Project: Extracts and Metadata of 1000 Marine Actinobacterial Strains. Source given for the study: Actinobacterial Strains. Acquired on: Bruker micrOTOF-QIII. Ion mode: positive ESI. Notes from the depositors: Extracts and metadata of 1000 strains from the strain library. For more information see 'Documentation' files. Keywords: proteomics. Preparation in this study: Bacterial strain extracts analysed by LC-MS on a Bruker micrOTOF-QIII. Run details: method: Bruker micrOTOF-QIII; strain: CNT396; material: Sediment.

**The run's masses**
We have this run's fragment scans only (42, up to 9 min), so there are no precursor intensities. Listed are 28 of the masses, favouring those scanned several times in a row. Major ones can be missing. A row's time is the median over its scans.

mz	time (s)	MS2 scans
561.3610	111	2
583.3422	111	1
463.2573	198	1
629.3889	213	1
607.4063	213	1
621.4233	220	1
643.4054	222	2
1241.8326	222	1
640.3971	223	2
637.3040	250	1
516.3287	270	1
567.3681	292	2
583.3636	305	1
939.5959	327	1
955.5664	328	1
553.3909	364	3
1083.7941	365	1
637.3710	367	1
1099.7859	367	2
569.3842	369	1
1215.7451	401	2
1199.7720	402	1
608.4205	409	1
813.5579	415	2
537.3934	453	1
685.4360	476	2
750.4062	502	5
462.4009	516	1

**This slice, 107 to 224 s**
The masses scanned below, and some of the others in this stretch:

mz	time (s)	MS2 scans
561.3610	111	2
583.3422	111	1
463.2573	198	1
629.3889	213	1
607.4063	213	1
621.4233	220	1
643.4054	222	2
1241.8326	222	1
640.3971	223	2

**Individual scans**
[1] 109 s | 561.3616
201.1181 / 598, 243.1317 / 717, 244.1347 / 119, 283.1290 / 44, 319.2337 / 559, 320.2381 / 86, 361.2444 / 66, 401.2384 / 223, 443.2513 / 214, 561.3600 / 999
Likely deferoxamine, CC(=O)N(O)CCCCCNC(=O)CCC(=O)N(O)CCCCCNC(=O)CCC(=O)N(O)CCCCCN (C25H48N6O8, [M+H]+). Likely class: Fatty Acyls.
Possible structures for C25H48N6O8 [M+H]+ (probability):
  deferoxamine, CC(=O)N(O)CCCCCNC(=O)CCC(=O)N(O)CCCCCNC(=O)CCC(=O)N(O)CCCCCN 86%
  something else 14%
Peak assignments:
  319.2337 C14H31N4O4+ from *N(O)CCCCCNC(=O)CCC(=O)N(O)CCCCCN
  361.2444 C16H33N4O5+
  443.2513 C20H35N4O7+
  561.3600 precursor

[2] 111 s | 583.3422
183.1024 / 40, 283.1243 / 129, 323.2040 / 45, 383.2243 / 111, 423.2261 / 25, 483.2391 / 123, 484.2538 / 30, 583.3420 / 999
Appears at about the same time as scan 1, and together they fit one molecule, C25H48N6O8, as [M+H]+ there and [M+Na]+ here. [M+Na]+ of C25H48N6O8; best candidate, uncertain: deferoxamine, CC(=O)N(O)CCCCCNC(=O)CCC(=O)N(O)CCCCCNC(=O)CCC(=O)N(O)CCCCCN. Likely class: Fatty Acyls.
Possible structures for C25H48N6O8 [M+Na]+ (probability):
  deferoxamine, CC(=O)N(O)CCCCCNC(=O)CCC(=O)N(O)CCCCCNC(=O)CCC(=O)N(O)CCCCCN 55%
  something else 45%
Peak assignments:
  183.1024 C10H15O3+
  483.2391 C20H36N4NaO8+
  583.3420 precursor

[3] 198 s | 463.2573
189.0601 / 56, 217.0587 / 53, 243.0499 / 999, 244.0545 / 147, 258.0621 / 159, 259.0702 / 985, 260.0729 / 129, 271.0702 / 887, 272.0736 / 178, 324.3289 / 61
[M+H]+ of C28H34N2O4; best candidate, uncertain: diazepinomicin, CC(C)=CCCC(C)=CCCC(C)=CCN1C(=O)c2cccc(O)c2Nc2c(O)cc(O)cc21. Likely class: Benzodiazepines.
Possible structures for C28H34N2O4 [M+H]+ (probability):
  diazepinomicin, CC(C)=CCCC(C)=CCCC(C)=CCN1C(=O)c2cccc(O)c2Nc2c(O)cc(O)cc21 57%
  CC(C)=CCCC(C)=CCCC(C)=CCN1c2cc(O)cc(O)c2NC(=O)c2cccc(O)c21 3%
  something else 40%
Peak assignments:
  217.0587 C11H9N2O3+
  259.0702 C13H11N2O4+
  271.0702 C14H11N2O4+

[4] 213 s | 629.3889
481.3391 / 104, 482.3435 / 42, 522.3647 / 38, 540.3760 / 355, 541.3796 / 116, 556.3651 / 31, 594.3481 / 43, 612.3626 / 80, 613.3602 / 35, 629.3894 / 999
Ion formula probably C32H54N4NaO7+.
Peak assignments:
  522.3647 C30H49N3NaO3+
  556.3651 C31H51NNaO6+ (loss of CH3N3O)
  612.3626 C32H51N3NaO7+ (loss of NH3)
  613.3602 C31H50N4NaO7+ (loss of CH4)
  629.3894 precursor

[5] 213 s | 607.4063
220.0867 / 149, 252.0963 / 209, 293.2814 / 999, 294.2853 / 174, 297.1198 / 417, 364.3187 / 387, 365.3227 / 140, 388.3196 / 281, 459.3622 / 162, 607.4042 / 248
C32H55N4O7+; most likely C32H54N4O7 as [M+H]+. No structure assigned. Likely class: Peptidomimetics.
Possible structures for C32H54N4O7 [M+H]+ (probability):
  Rakicidin A, C=C1C=CC(=O)N(C)CC(=O)NC(C(O)C(N)=O)C(=O)OC(C(C)CCCCCCCCCCCC(C)C)C(C)C(=O)N1 45%
  Rakicidin H, C=C1C=CC(=O)N(C)CC(=O)NC(C(O)C(N)=O)C(=O)OC(C(C)CCCCCCCCCCCCCC)C(C)C(=O)N1 21%
  C=C1C=CC(=O)N(C)CC(=O)NC(C(O)C(N)=O)C(=O)OC(C(C)CCCCCCCCCCCCC(C)C)CC(=O)N1 8%
  C=C1C=CC(=O)N(C)CC(=O)NC(C(O)C(N)=O)C(=O)OC(C(C)CCCCCCCCCCCC(C)CC)CC(=O)N1 7%
  something else 19%
Peak assignments:
  220.0867 C14H10N3+
  252.0963 C11H14N3O4+
  293.2814 C20H37O+
  297.1198 C12H17N4O5+
  459.3622 C28H47N2O3+
  607.4042 precursor

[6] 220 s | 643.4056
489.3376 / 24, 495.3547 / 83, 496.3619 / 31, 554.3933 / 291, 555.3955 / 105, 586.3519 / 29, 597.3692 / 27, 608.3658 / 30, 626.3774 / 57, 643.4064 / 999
Tentatively Rakicidin B, C=C1C=CC(=O)N(C)CC(=O)NC(C(O)C(N)=O)C(=O)OC(C(C)CCCCCCCCCCCCC(C)C)C(C)C(=O)N1 or a related isomer (C33H56N4O7, [M+Na]+).
Possible structures for C33H56N4O7 [M+Na]+ (probability):
  Rakicidin B, C=C1C=CC(=O)N(C)CC(=O)NC(C(O)C(N)=O)C(=O)OC(C(C)CCCCCCCCCCCCC(C)C)C(C)C(=O)N1 45%
  Rakicidin I, C=C1C=CC(=O)N(C)CC(=O)NC(C(O)C(N)=O)C(=O)OC(C(C)CCCCCCCCCCCCCCC)C(C)C(=O)N1 9%
  something else 46%
Peak assignments:
  586.3519 C30H49N3NaO7+ (loss of C3H7N)
  597.3692 C31H50N4NaO6+ (loss of C2H6O)
  626.3774 C33H53N3NaO7+ (loss of NH3)
  643.4064 precursor

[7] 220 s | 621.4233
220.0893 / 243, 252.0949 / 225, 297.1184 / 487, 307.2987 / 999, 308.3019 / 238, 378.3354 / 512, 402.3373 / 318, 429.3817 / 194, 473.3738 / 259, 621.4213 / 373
Appears at about the same time as scan 6, and the two masses fit one molecule, C33H56N4O7, as [M+Na]+ there and [M+H]+ here. Likely Rakicidin B, C=C1C=CC(=O)N(C)CC(=O)NC(C(O)C(N)=O)C(=O)OC(C(C)CCCCCCCCCCCCC(C)C)C(C)C(=O)N1 or a close isomer (C33H56N4O7, [M+H]+). Likely class: Peptidomimetics.
Possible structures for C33H56N4O7 [M+H]+ (probability):
  Rakicidin B, C=C1C=CC(=O)N(C)CC(=O)NC(C(O)C(N)=O)C(=O)OC(C(C)CCCCCCCCCCCCC(C)C)C(C)C(=O)N1 34%
  Rakicidin I, C=C1C=CC(=O)N(C)CC(=O)NC(C(O)C(N)=O)C(=O)OC(C(C)CCCCCCCCCCCCCCC)C(C)C(=O)N1 20%
  CC1=NC(=O)C(C)C(C(C)CCCCCCCCCCCCC(C)C)OC(=O)C(C(O)C(N)=O)NC(=O)CN(C)C(=O)C=C1 10%
  something else 36%
Peak assignments:
  297.1184 C12H17N4O5+
  307.2987 C21H39O+
  621.4213 precursor

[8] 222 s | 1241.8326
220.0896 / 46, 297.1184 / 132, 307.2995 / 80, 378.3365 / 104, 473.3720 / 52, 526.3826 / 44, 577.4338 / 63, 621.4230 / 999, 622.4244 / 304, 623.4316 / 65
Comes out with scan 7, and the two masses fit one molecule, C33H56N4O7, as [M+H]+ there and [2M+H]+ here. That would make the ion C66H113N8O14+.

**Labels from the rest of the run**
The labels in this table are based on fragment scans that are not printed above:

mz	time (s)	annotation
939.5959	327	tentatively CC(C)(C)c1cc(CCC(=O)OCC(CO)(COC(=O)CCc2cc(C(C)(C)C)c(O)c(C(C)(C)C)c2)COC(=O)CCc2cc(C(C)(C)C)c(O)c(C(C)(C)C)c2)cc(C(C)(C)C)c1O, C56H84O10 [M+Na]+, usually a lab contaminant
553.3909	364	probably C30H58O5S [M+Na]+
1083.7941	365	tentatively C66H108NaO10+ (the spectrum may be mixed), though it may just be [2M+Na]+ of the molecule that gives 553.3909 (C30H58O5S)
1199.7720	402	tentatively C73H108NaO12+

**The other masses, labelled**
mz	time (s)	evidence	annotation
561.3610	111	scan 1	likely deferoxamine, C25H48N6O8 [M+H]+
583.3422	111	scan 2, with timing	probably [M+Na]+ of the molecule that gives 561.3610 (likely deferoxamine)
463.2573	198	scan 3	tentatively diazepinomicin, C28H34N2O4 [M+H]+
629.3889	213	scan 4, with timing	probably [M+Na]+ of the molecule that gives 607.4063 (C32H54N4O7)
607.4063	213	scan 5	probably C32H54N4O7 [M+H]+
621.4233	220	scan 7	likely Rakicidin B or an isomer, C33H56N4O7 [M+H]+
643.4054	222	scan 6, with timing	probably [M+Na]+ of the molecule that gives 621.4233 (likely Rakicidin B or an isomer)
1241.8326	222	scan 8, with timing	probably [2M+H]+ of the molecule that gives 621.4233 (likely Rakicidin B or an isomer)
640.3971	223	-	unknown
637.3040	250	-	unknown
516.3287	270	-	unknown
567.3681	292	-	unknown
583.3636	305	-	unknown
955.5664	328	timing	probably [M+K]+ of the molecule that gives 939.5959 (C56H84O10), usually a lab contaminant
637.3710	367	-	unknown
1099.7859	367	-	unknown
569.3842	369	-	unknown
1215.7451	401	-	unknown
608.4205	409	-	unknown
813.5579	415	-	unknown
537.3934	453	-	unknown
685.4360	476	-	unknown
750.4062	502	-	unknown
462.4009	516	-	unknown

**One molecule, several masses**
- At 111 s, 2 masses probably come from one molecule, likely deferoxamine (C25H48N6O8): 561.3610 [M+H]+ and 583.3422 [M+Na]+.
- At 213 s, 2 masses probably come from one molecule, C32H54N4O7: 607.4063 [M+H]+ and 629.3889 [M+Na]+.
- At 220 s, 3 masses probably come from one molecule, likely Rakicidin B or an isomer (C33H56N4O7): 621.4233 [M+H]+, 643.4054 [M+Na]+ and 1241.8326 [2M+H]+.
- At 327 s, 2 masses probably come from one molecule, tentatively CC(C)(C)c1cc(CCC(=O)OCC(CO)(COC(=O)CCc2cc(C(C)(C)C)c(O)c(C(C)(C)C)c2)COC(=O)CCc2cc(C(C)(C)C)c(O)c(C(C)(C)C)c2)cc(C(C)(C)C)c1O (C56H84O10), usually a lab contaminant: 939.5959 [M+Na]+ and 955.5664 [M+K]+.